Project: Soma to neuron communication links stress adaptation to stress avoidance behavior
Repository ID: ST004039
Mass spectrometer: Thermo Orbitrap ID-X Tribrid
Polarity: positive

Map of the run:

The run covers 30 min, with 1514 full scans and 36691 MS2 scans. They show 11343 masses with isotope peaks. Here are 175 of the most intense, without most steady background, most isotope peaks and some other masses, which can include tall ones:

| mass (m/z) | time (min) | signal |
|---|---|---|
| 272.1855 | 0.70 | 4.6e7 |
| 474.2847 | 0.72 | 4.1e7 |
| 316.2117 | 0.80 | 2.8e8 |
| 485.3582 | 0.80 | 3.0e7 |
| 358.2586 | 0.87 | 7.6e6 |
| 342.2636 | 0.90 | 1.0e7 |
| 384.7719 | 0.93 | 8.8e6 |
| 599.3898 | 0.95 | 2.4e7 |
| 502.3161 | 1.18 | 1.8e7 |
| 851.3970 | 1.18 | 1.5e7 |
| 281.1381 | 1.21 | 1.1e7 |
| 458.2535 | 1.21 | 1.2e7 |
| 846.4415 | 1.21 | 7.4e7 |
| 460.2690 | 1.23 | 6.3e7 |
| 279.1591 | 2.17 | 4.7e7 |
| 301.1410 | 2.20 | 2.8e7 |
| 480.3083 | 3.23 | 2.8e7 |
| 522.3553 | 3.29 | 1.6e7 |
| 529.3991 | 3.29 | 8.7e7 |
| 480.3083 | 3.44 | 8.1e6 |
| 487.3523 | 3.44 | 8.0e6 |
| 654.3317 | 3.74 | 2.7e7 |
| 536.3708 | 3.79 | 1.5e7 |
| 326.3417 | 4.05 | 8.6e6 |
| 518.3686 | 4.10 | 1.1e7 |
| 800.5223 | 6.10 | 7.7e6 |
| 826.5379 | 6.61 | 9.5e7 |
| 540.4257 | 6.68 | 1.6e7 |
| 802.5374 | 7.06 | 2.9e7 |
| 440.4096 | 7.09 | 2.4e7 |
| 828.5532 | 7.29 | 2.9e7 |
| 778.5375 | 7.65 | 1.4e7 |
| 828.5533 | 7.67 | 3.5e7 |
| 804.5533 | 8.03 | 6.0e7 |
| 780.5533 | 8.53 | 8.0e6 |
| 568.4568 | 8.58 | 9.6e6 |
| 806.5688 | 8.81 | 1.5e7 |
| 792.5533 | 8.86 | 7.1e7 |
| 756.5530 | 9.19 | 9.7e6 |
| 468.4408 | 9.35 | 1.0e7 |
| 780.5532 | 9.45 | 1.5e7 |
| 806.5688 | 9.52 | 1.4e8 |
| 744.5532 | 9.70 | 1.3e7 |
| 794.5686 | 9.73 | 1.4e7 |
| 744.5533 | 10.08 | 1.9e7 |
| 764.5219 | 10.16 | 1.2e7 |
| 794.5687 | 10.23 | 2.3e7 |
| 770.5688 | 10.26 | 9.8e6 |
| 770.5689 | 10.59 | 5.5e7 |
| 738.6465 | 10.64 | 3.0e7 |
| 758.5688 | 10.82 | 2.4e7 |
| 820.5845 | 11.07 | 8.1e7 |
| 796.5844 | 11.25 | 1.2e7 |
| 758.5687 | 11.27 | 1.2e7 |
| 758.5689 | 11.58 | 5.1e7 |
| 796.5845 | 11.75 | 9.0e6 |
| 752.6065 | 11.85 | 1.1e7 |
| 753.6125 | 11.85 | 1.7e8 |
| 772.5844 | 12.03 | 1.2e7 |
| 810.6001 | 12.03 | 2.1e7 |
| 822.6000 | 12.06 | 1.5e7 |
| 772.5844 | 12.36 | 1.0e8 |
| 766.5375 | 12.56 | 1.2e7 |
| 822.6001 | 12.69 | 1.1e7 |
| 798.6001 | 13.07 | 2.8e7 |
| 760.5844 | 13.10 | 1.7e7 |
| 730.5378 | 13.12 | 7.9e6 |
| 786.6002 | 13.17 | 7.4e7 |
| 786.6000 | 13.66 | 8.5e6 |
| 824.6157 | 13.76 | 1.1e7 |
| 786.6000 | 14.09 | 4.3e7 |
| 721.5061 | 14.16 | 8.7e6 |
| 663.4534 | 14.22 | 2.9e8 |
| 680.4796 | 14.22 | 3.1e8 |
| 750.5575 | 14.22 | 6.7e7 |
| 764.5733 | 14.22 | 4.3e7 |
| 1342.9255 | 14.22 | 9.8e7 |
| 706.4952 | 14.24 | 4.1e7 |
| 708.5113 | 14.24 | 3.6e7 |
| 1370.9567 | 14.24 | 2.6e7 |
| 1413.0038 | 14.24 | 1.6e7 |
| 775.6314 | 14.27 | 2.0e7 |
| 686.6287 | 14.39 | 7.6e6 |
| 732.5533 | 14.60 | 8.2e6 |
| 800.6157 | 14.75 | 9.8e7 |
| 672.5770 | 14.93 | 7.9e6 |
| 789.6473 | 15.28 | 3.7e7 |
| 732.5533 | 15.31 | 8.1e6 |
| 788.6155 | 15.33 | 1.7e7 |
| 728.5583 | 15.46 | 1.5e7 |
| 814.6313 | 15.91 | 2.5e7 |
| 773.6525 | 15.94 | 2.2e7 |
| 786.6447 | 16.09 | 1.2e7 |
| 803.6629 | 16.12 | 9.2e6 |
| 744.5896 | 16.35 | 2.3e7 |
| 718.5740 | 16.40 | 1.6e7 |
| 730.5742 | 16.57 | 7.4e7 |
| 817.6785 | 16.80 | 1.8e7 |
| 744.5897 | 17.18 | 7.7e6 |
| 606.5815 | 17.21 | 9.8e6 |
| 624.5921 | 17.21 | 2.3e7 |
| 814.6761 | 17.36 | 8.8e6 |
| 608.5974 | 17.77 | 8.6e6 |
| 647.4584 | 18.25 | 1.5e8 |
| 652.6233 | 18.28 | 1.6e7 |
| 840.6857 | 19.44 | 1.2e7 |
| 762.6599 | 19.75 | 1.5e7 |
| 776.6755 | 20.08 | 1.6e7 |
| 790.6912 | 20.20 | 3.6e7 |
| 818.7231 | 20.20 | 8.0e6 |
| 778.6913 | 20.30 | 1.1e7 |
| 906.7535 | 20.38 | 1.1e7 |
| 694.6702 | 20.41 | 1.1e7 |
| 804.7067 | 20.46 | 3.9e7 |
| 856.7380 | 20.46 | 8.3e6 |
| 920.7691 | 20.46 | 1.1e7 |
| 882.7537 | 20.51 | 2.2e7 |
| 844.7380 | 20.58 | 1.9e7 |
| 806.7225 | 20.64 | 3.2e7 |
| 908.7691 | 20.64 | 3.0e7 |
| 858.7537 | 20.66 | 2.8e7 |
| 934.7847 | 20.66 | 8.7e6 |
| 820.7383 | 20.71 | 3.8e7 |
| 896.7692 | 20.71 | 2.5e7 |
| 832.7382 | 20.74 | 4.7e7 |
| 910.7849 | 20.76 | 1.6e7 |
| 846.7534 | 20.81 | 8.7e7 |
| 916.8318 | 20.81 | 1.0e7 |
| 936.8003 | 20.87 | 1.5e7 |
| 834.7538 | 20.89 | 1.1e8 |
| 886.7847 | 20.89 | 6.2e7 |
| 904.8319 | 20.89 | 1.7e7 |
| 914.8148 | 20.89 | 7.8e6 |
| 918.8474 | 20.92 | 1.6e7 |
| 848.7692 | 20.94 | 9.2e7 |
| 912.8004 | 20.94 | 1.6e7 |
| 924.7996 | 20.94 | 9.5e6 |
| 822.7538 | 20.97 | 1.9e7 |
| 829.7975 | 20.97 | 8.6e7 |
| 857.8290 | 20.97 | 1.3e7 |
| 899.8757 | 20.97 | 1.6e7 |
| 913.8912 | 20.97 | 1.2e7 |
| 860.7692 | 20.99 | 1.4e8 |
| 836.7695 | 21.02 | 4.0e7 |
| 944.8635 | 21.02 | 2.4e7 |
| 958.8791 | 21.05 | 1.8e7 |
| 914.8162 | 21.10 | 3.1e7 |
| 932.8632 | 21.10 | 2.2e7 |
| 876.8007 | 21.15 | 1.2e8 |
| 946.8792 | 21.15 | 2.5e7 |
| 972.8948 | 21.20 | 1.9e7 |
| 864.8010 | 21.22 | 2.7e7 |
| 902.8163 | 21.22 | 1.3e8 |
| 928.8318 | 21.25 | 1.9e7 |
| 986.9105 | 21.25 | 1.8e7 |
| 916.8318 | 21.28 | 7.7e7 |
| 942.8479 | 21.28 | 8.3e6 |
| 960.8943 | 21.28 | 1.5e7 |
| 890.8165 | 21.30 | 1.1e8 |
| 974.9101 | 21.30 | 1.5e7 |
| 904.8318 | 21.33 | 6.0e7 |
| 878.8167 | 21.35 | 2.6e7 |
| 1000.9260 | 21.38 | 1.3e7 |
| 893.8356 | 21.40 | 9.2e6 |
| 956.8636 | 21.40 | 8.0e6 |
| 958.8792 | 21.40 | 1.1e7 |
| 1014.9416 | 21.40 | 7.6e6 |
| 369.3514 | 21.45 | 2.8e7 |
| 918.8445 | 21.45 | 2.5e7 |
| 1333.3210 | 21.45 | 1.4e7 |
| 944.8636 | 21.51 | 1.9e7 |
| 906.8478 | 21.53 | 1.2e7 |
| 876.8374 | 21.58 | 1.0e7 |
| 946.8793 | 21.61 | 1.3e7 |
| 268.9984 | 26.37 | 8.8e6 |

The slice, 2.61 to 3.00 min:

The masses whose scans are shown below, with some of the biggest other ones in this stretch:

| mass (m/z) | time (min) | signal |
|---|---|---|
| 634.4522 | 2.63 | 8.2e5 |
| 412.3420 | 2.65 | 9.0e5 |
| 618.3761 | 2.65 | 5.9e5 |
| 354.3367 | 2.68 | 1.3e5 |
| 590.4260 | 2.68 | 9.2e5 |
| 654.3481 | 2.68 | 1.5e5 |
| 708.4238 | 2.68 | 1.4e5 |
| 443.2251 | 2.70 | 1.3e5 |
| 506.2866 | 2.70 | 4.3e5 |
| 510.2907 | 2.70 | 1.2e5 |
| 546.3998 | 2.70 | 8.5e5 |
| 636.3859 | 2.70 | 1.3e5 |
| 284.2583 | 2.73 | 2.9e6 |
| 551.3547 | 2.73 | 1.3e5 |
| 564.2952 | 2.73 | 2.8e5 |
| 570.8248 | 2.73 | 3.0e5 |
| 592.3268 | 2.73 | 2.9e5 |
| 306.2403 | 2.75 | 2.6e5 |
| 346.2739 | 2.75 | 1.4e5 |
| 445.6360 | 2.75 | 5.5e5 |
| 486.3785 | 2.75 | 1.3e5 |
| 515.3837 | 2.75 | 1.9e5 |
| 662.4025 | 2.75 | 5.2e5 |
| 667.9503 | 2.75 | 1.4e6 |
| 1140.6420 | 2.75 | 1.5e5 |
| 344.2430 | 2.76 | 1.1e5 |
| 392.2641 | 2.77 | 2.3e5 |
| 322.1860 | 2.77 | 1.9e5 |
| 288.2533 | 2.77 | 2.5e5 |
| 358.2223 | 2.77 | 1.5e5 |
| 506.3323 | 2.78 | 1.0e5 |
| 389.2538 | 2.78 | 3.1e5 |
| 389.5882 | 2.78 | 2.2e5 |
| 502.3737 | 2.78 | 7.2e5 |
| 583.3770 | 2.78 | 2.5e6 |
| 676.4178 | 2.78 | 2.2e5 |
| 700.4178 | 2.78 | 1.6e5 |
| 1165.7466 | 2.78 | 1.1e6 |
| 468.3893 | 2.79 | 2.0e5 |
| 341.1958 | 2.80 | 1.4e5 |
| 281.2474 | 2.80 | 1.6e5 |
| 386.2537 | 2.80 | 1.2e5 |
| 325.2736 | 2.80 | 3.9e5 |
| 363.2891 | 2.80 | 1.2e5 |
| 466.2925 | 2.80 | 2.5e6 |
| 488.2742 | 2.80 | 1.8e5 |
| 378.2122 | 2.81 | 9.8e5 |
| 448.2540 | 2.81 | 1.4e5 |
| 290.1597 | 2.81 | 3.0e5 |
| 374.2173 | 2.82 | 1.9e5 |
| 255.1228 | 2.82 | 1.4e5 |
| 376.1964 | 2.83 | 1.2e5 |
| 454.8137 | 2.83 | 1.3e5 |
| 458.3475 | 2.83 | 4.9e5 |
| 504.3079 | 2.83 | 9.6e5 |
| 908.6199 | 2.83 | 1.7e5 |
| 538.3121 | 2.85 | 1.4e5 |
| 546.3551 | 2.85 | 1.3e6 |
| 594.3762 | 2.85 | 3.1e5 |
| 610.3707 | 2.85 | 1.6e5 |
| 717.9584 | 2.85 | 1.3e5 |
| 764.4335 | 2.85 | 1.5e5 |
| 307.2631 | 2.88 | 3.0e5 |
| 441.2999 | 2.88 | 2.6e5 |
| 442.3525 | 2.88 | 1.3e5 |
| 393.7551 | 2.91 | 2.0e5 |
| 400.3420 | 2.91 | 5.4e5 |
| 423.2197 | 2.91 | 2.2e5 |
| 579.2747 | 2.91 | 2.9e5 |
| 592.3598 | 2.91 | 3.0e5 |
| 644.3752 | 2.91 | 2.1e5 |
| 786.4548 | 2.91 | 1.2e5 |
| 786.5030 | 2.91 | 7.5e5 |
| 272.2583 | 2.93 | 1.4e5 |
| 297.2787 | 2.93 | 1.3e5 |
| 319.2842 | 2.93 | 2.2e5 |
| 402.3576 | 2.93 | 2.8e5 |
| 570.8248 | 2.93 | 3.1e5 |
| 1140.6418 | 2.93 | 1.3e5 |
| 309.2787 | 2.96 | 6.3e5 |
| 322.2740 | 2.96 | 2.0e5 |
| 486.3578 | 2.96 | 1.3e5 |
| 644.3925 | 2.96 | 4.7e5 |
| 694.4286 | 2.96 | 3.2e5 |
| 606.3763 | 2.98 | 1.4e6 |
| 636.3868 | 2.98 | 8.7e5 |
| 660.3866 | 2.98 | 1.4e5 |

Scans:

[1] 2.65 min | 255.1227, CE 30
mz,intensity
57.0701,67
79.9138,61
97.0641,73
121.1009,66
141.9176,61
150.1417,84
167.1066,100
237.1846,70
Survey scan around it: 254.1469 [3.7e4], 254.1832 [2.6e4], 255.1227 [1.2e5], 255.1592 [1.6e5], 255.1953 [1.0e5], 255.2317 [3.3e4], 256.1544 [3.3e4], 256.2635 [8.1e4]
Tentative composition C13H19O5+. A better scan would help confirm this. (p = 0.83) The spectrum may be mixed.
Assigned peaks:
  57.0701 C4H9+
  97.0641 C6H9O+
  121.1009 C9H13+
  167.1066 C10H15O2+ (C3H4O3 lost)

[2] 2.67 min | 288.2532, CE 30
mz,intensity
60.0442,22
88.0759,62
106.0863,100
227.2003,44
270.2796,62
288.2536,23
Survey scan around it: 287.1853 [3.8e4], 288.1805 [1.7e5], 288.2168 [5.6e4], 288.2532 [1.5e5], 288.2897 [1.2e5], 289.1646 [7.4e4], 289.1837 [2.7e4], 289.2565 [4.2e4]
[M+H]+ of C16H33NO3; a weak lead is Lauryl diethanolamide, CCCCCCCCCCCC(=O)N(CCO)CCO or something close to it. (p = 0.67) Likely class: Fatty Acyls. The spectrum may be mixed.
Assigned peaks:
  60.0442 C2H6NO+
  88.0759 C4H10NO+
  106.0863 C4H12NO2+
  227.2003 C14H27O2+ (C2H7NO lost)
  288.2536 C16H34NO3+ (precursor)
Structure candidates for C16H33NO3 [M+H]+, most likely first:
  Lauryl diethanolamide, CCCCCCCCCCCC(=O)N(CCO)CCO 0.32
  none of these 0.68

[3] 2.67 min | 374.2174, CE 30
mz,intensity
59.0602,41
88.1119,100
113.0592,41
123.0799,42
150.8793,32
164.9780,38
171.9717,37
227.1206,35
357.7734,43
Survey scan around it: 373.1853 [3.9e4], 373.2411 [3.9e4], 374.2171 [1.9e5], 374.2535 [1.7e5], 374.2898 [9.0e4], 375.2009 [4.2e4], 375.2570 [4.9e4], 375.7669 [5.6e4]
Tentative composition C18H32NO7+. A better scan would help confirm this. Much of the strong signal is not assigned to this ion. The spectrum may be mixed.

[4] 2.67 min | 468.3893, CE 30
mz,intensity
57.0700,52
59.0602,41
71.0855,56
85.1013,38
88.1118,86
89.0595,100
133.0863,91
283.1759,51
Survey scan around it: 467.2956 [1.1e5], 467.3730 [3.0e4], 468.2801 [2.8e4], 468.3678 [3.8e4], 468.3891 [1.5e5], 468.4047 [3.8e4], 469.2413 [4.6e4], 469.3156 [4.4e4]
Ion formula C24H54NO7+; adduct and structure open. (p = 1.00). Likely class: Organooxygen compounds.
Assigned peaks:
  57.0700 C4H9+
  71.0855 C5H11+
  85.1013 C6H13+

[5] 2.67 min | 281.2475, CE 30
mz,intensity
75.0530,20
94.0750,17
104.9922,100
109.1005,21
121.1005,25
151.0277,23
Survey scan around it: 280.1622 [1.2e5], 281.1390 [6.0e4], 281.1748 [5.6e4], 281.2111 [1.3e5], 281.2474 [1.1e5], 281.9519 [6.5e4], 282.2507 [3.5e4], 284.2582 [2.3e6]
Likely formula C18H32O2 ([M+H]+, ion C18H33O2+). Much of the strong signal is not assigned to this ion. The spectrum may be mixed.

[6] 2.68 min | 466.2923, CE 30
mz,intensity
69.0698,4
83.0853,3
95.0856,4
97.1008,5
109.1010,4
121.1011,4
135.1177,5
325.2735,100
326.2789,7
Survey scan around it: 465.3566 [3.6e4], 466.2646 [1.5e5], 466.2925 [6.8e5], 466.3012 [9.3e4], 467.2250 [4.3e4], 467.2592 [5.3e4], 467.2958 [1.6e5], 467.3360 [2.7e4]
Level 3: LPE 17:1 | C22H44NO7P | [M+H]+. The chain is known only by its carbons and double bonds.
Assigned peaks:
  95.0856 C7H11+
  97.1008 C7H13+
  325.2735 C20H37O3+

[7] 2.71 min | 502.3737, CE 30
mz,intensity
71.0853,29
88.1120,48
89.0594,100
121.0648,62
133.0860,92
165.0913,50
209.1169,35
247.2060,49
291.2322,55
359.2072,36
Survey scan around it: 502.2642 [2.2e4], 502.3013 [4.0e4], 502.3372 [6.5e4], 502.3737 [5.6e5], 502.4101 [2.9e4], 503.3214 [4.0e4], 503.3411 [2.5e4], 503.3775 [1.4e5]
Ion formula C27H52NO7+; adduct and structure open. (p = 1.00). Likely class: Benzene and substituted derivatives.
Assigned peaks:
  71.0853 C5H11+
  121.0648 C8H9O+
  165.0913 C10H13O2+
  209.1169 C12H17O3+
  247.2060 C17H27O+

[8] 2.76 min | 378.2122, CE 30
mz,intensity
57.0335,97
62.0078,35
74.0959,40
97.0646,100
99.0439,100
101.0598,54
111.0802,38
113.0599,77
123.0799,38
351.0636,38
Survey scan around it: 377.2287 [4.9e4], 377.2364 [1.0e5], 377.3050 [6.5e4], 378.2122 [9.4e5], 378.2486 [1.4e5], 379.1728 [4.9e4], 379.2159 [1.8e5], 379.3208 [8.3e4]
Ion formula C17H32NO8+; adduct and structure open. (p = 0.98).
Assigned peaks:
  57.0335 C3H5O+
  97.0646 C6H9O+
  99.0439 C5H7O2+
  101.0598 C5H9O2+
  111.0802 C7H11O+
  113.0599 C6H9O2+
  123.0799 C8H11O+

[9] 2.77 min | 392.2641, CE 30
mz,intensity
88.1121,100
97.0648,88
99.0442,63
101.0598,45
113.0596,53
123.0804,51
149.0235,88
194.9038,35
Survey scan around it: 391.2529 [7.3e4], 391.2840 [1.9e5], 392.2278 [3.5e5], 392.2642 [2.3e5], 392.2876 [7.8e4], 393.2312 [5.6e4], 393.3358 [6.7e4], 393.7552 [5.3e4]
Tentative composition C19H38NO7+. (p = 0.61) The spectrum may be mixed.
Assigned peaks:
  88.1121 C5H14N+
  97.0648 C6H9O+
  99.0442 C5H7O2+
  101.0598 C5H9O2+
  113.0596 C6H9O2+
  123.0804 C8H11O+
  149.0235 C8H5O3+

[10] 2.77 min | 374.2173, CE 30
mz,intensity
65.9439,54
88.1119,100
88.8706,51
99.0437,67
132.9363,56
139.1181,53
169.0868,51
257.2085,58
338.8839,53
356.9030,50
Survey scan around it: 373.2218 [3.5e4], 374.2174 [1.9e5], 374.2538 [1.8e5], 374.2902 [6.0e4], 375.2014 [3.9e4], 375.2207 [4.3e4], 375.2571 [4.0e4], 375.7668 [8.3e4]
Tentative composition C18H32NO7+. A better scan would help confirm this. Much of the strong signal is not assigned to this ion. The spectrum may be mixed.

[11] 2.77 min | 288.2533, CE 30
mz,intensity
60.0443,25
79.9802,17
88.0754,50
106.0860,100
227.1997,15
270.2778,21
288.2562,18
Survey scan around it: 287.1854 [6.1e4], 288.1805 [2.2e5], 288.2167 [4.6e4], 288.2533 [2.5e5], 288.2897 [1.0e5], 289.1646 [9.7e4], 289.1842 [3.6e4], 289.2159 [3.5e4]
Lauryl diethanolamide, CCCCCCCCCCCC(=O)N(CCO)CCO or a close isomer (C16H33NO3, [M+H]+). (p = 0.96). Likely class: Fatty Acyls.
Assigned peaks:
  60.0443 C2H6NO+
  88.0754 C4H10NO+
  106.0860 C4H12NO2+
  227.1997 C14H27O2+ (C2H7NO lost)
  288.2562 C16H34NO3+ (precursor)
Structure candidates for C16H33NO3 [M+H]+, most likely first:
  Lauryl diethanolamide, CCCCCCCCCCCC(=O)N(CCO)CCO 0.15
  none of these 0.85

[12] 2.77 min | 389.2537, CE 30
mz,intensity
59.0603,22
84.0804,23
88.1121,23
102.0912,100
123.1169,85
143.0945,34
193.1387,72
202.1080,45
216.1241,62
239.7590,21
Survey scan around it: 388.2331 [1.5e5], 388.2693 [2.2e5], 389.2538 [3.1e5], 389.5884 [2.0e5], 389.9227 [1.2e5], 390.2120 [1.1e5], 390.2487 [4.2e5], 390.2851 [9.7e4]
Small ions: 123.1169 C9H15+, 102.0912 C5H12NO+, 88.1121 C5H14N+, 84.0804 C5H10N+, 59.0603 C2H7N2+. The spectrum may be mixed.

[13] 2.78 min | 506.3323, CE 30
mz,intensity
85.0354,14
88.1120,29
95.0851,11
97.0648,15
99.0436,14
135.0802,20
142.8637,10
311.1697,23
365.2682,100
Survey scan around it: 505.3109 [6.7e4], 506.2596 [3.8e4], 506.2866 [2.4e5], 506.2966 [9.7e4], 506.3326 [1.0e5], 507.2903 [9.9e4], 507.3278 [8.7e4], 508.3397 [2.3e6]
Tentative formulas, best first: C25H48NO9+, score 0.84. Under C25H48NO9+: assigned ions: 365.2682 C22H37O4+, 311.1697 C13H27O8+, 135.0802 C9H11O+, 99.0436 C5H7O2+, 97.0648 C6H9O+, 95.0851 C7H11+. The spectrum may be mixed.

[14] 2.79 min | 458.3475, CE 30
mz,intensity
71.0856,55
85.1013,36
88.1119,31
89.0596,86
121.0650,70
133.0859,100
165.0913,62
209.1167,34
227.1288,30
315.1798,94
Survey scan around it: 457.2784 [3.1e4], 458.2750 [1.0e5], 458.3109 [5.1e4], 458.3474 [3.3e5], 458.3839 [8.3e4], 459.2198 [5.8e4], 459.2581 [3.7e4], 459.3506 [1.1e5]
Ion formula C25H48NO6+; adduct and structure open. (p = 1.00).
Assigned peaks:
  71.0856 C5H11+
  85.1013 C6H13+
  121.0650 C8H9O+
  165.0913 C10H13O2+
  209.1167 C12H17O3+
  315.1798 C16H27O6+

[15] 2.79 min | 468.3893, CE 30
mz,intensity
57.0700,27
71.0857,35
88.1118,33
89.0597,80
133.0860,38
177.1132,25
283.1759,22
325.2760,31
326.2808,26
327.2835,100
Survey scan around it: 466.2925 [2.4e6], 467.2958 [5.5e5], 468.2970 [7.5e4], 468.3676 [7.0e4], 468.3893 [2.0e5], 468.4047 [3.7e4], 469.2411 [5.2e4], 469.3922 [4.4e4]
Ion formula C24H54NO7+; adduct and structure open. (p = 0.97) The spectrum may be mixed.
Assigned peaks:
  57.0700 C4H9+
  71.0857 C5H11+

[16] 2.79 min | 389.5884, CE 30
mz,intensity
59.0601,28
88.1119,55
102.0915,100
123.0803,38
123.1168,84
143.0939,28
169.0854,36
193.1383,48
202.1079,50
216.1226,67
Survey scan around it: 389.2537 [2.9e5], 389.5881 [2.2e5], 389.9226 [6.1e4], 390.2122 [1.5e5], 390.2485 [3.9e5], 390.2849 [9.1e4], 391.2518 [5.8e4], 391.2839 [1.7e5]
Small ions: 123.1168 C9H15+, 123.0803 C8H11O+, 102.0915 C5H12NO+, 88.1119 C5H14N+, 59.0601 C2H7N2+. The spectrum may be mixed.

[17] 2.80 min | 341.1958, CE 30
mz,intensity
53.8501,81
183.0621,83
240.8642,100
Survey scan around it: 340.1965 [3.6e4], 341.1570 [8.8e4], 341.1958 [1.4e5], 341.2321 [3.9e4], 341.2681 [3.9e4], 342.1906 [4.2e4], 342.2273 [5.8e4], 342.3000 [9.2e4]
Tentative composition C18H29O6+. A better scan would help confirm this. Much of the strong signal is not assigned to this ion. The spectrum may be mixed.

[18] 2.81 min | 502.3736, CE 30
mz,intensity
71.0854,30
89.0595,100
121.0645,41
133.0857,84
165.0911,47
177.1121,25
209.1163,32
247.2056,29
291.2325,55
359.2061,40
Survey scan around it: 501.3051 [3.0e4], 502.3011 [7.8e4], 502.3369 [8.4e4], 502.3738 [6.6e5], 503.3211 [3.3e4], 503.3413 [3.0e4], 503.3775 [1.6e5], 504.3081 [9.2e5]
Ion formula C27H52NO7+; adduct and structure open. (p = 1.00). Likely class: Benzene and substituted derivatives.
Assigned peaks:
  71.0854 C5H11+
  121.0645 C8H9O+
  165.0911 C10H13O2+
  209.1163 C12H17O3+
  247.2056 C17H27O+
  359.2061 C18H31O7+

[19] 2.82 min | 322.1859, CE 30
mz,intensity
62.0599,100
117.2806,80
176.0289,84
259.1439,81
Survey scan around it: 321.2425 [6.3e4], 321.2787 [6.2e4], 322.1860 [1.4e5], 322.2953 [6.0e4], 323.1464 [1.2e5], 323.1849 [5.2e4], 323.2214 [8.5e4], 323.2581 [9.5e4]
Tentative composition C14H28NO7+. This ion alone may not settle the call. The spectrum may be mixed.

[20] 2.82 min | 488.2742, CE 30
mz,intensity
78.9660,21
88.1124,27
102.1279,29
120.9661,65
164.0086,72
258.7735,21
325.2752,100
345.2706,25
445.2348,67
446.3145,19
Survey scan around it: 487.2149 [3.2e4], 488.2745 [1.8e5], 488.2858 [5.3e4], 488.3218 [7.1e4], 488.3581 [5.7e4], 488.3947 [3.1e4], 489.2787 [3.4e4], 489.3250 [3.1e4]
Elutes with scan 6, and together they fit one molecule, C22H44NO7P, as [M+H]+ there and [M+Na]+ here. The ion is then C22H44NNaO7P+.

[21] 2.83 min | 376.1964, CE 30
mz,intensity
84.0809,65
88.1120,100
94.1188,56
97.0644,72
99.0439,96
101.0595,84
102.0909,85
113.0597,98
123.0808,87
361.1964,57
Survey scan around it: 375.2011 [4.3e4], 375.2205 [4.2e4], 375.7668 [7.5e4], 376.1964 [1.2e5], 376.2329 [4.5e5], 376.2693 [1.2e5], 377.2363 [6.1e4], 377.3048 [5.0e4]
Tentative composition C17H30NO8+. (p = 0.69) The spectrum may be mixed.
Assigned peaks:
  84.0809 C5H10N+
  88.1120 C5H14N+
  97.0644 C6H9O+
  99.0439 C5H7O2+
  101.0595 C5H9O2+
  102.0909 C5H12NO+
  113.0597 C6H9O2+
  123.0808 C8H11O+

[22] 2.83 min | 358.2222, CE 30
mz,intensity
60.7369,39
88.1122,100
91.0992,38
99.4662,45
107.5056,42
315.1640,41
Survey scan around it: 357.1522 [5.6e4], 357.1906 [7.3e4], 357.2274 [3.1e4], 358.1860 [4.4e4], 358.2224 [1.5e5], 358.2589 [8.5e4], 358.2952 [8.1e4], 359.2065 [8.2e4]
Tentative composition C18H32NO6+. This ion alone may not settle the call. Much of the strong signal is not assigned to this ion. The spectrum may be mixed.

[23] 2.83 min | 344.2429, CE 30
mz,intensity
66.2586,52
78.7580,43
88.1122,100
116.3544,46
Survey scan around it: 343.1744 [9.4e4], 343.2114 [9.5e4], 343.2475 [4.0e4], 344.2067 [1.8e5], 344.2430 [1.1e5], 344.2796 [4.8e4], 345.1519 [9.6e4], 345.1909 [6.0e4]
Tentative composition C18H34NO5+. This ion alone may not settle the call. Much of the strong signal is not assigned to this ion. The spectrum may be mixed.

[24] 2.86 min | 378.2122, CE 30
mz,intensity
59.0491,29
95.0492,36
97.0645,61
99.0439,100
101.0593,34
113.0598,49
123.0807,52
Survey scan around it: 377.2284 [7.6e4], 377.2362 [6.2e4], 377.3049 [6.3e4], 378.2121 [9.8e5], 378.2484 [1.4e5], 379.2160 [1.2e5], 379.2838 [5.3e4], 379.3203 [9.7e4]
Likely formula C17H28O8 ([M+NH4]+, ion C17H32NO8+). (p = 0.88).
Assigned peaks:
  59.0491 C3H7O+
  95.0492 C6H7O+
  97.0645 C6H9O+
  99.0439 C5H7O2+
  101.0593 C5H9O2+
  113.0598 C6H9O2+
  123.0807 C8H11O+
Structure candidates for C17H28O8 [M+NH4]+, most likely first:
  C(OCC(COCC1CO1)(COCC1CO1)COCC1CO1)C1CO1 0.28
  CCC(=O)OCC(COC(=O)CC)(COC(=O)CC)COC(=O)CC 0.05
  none of these 0.67

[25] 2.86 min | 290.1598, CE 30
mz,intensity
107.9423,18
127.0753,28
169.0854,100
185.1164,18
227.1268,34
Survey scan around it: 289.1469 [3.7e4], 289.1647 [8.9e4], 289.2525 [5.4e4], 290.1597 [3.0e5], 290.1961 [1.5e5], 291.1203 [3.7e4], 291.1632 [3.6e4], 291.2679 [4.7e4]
Likely formula C13H20O6 ([M+NH4]+, ion C13H24NO6+). (p = 0.93).
Assigned peaks:
  127.0753 C7H11O2+
  169.0854 C9H13O3+
  185.1164 C10H17O3+
  227.1268 C12H19O4+ (CH5NO2 lost)

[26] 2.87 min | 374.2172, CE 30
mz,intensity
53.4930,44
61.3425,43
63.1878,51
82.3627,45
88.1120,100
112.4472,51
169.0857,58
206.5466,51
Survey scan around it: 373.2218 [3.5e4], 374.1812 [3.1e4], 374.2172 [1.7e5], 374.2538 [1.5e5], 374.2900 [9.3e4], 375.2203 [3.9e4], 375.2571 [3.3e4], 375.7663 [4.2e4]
Tentative composition C18H32NO7+. A better scan would help confirm this. Much of the strong signal is not assigned to this ion. The spectrum may be mixed.

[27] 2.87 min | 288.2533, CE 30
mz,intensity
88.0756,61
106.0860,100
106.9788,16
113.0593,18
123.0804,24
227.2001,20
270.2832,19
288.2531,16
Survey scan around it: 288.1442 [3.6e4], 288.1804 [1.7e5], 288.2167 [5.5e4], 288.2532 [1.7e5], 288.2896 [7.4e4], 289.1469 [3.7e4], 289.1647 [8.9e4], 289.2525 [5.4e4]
Lauryl diethanolamide, CCCCCCCCCCCC(=O)N(CCO)CCO or a close isomer (C16H33NO3, [M+H]+). (p = 0.95). Likely class: Fatty Acyls.
Assigned peaks:
  88.0756 C4H10NO+
  106.0860 C4H12NO2+
  113.0593 C6H9O2+
  123.0804 C8H11O+
  227.2001 C14H27O2+ (C2H7NO lost)
  288.2531 C16H34NO3+ (precursor)
Structure candidates for C16H33NO3 [M+H]+, most likely first:
  Lauryl diethanolamide, CCCCCCCCCCCC(=O)N(CCO)CCO 0.15
  none of these 0.85

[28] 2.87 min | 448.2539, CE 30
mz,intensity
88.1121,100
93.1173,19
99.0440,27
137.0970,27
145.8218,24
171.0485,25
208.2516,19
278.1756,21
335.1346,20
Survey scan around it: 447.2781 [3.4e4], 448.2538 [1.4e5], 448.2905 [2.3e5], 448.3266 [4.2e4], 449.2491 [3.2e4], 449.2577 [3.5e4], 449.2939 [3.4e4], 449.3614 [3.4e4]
Small ions: 99.0440 C5H7O2+, 88.1121 C5H14N+. The spectrum may be mixed.

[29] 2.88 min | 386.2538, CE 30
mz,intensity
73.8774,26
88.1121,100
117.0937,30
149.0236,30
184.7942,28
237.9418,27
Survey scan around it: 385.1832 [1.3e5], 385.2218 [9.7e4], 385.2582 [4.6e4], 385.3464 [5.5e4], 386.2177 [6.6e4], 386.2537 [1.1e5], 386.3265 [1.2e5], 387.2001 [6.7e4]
Tentative composition C20H36NO6+. (p = 0.66) The spectrum may be mixed.
Assigned peaks:
  88.1121 C5H14N+
  149.0236 C8H5O3+

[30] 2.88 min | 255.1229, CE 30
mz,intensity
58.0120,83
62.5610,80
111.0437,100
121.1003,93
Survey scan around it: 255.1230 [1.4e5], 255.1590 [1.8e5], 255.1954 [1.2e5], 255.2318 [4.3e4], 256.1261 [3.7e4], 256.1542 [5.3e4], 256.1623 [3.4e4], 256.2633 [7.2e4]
Ion formula C13H19O5+; adduct and structure open. A better scan would help confirm this. (p = 0.91) The spectrum may be mixed.
Assigned peaks:
  111.0437 C6H7O2+
  121.1003 C9H13+

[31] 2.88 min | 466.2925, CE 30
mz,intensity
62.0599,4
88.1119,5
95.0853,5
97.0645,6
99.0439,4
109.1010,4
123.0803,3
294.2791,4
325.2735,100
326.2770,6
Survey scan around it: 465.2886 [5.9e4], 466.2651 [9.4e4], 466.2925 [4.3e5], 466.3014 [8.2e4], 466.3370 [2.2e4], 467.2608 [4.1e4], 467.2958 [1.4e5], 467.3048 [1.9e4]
Lipid: LPE 17:1 (C22H44NO7P, [M+H]+).
Assigned peaks:
  88.1119 C5H14N+
  95.0853 C7H11+
  97.0645 C6H9O+
  325.2735 C20H37O3+

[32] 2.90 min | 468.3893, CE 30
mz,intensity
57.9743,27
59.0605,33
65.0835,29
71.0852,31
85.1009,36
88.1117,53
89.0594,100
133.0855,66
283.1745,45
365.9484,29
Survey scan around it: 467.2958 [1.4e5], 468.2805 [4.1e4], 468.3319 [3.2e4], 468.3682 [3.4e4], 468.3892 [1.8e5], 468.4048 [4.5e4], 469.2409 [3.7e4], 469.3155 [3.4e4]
Ion formula C24H54NO7+; adduct and structure open. (p = 0.98). Likely class: Organooxygen compounds.
Assigned peaks:
  71.0852 C5H11+
  85.1009 C6H13+
  283.1745 C12H27O7+

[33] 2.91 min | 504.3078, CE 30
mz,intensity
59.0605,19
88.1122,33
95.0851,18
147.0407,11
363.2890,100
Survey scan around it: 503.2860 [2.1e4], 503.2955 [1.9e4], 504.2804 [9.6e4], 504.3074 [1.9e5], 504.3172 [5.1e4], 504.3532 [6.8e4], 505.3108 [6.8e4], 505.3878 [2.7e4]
Probably LPE 20:3, C25H46NO7P, as [M+H]+. (p = 0.72) The spectrum may be mixed.
Assigned peaks:
  88.1122 C5H14N+
  95.0851 C7H11+
  363.2890 C23H39O3+

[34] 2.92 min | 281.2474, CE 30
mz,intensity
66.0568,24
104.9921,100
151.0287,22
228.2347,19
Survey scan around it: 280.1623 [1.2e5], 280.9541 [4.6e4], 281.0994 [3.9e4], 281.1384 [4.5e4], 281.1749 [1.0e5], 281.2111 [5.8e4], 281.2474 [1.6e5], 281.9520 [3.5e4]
Tentative composition C18H33O2+. A better scan would help confirm this. Much of the strong signal is not assigned to this ion. The spectrum may be mixed.

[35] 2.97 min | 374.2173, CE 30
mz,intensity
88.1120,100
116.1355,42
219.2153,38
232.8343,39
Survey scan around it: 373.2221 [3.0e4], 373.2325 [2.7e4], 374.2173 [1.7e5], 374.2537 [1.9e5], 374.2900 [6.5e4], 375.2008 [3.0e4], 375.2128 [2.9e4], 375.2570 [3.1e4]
Tentative composition C18H32NO7+. A better scan would help confirm this. Much of the strong signal is not assigned to this ion. The spectrum may be mixed.

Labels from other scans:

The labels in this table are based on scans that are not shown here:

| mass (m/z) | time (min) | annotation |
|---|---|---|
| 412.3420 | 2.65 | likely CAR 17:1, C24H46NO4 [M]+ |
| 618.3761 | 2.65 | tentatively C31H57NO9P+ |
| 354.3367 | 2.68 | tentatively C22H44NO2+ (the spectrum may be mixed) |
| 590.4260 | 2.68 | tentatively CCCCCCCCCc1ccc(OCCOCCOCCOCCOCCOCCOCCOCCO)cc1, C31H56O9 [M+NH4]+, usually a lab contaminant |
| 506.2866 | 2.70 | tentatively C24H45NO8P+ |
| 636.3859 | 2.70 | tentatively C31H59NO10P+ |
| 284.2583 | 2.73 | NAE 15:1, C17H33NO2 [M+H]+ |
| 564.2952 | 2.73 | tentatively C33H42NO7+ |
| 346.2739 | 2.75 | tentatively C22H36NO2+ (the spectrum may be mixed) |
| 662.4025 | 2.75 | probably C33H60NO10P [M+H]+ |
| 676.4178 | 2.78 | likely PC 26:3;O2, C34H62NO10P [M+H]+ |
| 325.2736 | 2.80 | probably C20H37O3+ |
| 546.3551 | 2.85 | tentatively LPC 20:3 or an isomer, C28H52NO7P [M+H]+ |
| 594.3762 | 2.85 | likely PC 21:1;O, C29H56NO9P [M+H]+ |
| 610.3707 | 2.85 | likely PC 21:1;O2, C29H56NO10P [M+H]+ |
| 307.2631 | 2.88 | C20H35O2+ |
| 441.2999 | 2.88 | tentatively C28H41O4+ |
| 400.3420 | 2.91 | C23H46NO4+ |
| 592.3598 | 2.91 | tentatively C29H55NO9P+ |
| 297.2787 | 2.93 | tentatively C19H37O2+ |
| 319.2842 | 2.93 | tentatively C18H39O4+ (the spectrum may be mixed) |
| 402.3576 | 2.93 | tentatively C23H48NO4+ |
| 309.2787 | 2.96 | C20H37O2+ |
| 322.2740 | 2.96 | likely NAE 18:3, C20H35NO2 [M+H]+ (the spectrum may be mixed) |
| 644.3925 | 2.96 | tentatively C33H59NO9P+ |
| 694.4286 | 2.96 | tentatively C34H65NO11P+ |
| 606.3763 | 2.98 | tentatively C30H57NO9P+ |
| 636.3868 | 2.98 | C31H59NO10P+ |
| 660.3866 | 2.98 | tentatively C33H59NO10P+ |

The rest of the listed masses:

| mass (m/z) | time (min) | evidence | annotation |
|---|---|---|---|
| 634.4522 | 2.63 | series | probably a PEG-type polymer or detergent, one of a series with steps of C2H4O |
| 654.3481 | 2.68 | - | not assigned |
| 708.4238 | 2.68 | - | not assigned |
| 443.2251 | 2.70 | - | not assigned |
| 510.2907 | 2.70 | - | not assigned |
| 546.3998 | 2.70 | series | probably a PEG-type polymer or detergent, one of a series with steps of C2H4O |
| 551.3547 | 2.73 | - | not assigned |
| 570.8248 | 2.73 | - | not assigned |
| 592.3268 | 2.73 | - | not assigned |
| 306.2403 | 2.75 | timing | probably [M+Na]+ of the molecule that gives 284.2583 (NAE 15:1) |
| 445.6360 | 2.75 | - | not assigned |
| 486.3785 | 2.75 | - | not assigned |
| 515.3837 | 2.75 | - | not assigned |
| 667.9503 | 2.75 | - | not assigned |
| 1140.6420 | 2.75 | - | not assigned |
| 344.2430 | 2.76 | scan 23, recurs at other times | tentatively C18H34NO5+ (the spectrum may be mixed) (perhaps background, or a peak's tail) |
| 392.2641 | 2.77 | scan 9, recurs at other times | tentatively C19H38NO7+ (the spectrum may be mixed) (perhaps background, or a peak's tail) |
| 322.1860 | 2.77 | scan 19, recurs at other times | tentatively C14H28NO7+ (the spectrum may be mixed) (perhaps background, or a peak's tail) |
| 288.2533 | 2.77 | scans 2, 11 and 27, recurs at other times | Lauryl diethanolamide or an isomer, C16H33NO3 [M+H]+, usually a lab contaminant (perhaps background, or a peak's tail) |
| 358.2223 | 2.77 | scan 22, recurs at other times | tentatively C18H32NO6+ (the spectrum may be mixed) (perhaps background, or a peak's tail) |
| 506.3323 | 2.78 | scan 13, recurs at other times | not assigned (perhaps background, or a peak's tail) |
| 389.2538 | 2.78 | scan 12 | not assigned |
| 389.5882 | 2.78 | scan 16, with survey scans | probably an isotope peak of 389.2538 |
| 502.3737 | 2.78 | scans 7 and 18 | C27H52NO7+, in a PEG-type series, so probably a contaminant |
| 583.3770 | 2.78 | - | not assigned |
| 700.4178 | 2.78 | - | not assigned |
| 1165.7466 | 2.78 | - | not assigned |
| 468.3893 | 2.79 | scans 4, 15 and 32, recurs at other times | C24H54NO7+ (perhaps background, or a peak's tail) |
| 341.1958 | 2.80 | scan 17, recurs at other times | tentatively C18H29O6+ (the spectrum may be mixed) (perhaps background, or a peak's tail) |
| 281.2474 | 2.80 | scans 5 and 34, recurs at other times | probably C18H32O2 [M+H]+ (the spectrum may be mixed) (perhaps background, or a peak's tail) |
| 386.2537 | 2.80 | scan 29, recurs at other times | tentatively C20H36NO6+ (the spectrum may be mixed) (perhaps background, or a peak's tail) |
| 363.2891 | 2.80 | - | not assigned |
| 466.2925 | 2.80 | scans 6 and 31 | LPE 17:1, C22H44NO7P [M+H]+ |
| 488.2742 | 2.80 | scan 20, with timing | probably [M+Na]+ of the molecule that gives 466.2925 (LPE 17:1) |
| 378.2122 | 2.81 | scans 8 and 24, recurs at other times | probably C17H28O8 [M+NH4]+ (perhaps background, or a peak's tail) |
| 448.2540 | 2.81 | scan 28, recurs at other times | not assigned (perhaps background, or a peak's tail) |
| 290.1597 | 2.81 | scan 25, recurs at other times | probably C13H20O6 [M+NH4]+ (perhaps background, or a peak's tail) |
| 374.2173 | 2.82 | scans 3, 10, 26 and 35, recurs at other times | tentatively C18H32NO7+ (the spectrum may be mixed) (perhaps background, or a peak's tail) |
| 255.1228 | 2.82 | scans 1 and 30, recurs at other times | tentatively C13H19O5+ (the spectrum may be mixed) (perhaps background, or a peak's tail) |
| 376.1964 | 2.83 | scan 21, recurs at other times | tentatively C17H30NO8+ (the spectrum may be mixed) (perhaps background, or a peak's tail) |
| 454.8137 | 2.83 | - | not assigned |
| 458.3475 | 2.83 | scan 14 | C25H48NO6+, in a PEG-type series, so probably a contaminant |
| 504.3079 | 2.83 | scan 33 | likely LPE 20:3, C25H46NO7P [M+H]+ (the spectrum may be mixed) |
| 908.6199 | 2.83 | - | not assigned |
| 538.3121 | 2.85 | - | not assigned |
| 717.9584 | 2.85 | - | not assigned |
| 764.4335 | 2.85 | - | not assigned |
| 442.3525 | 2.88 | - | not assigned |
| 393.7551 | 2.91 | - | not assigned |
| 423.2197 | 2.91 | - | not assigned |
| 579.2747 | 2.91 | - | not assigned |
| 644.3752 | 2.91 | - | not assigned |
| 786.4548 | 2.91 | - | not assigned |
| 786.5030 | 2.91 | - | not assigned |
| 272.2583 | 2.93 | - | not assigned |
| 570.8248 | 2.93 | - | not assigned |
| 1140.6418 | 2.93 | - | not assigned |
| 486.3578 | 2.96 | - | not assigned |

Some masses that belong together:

- At 2.73 min, 2 masses probably come from one molecule, NAE 15:1 (C17H33NO2): 284.2583 [M+H]+ and 306.2403 [M+Na]+.
- At 2.80 min, 2 masses probably come from one molecule, LPE 17:1 (C22H44NO7P): 466.2925 [M+H]+ and 488.2742 [M+Na]+.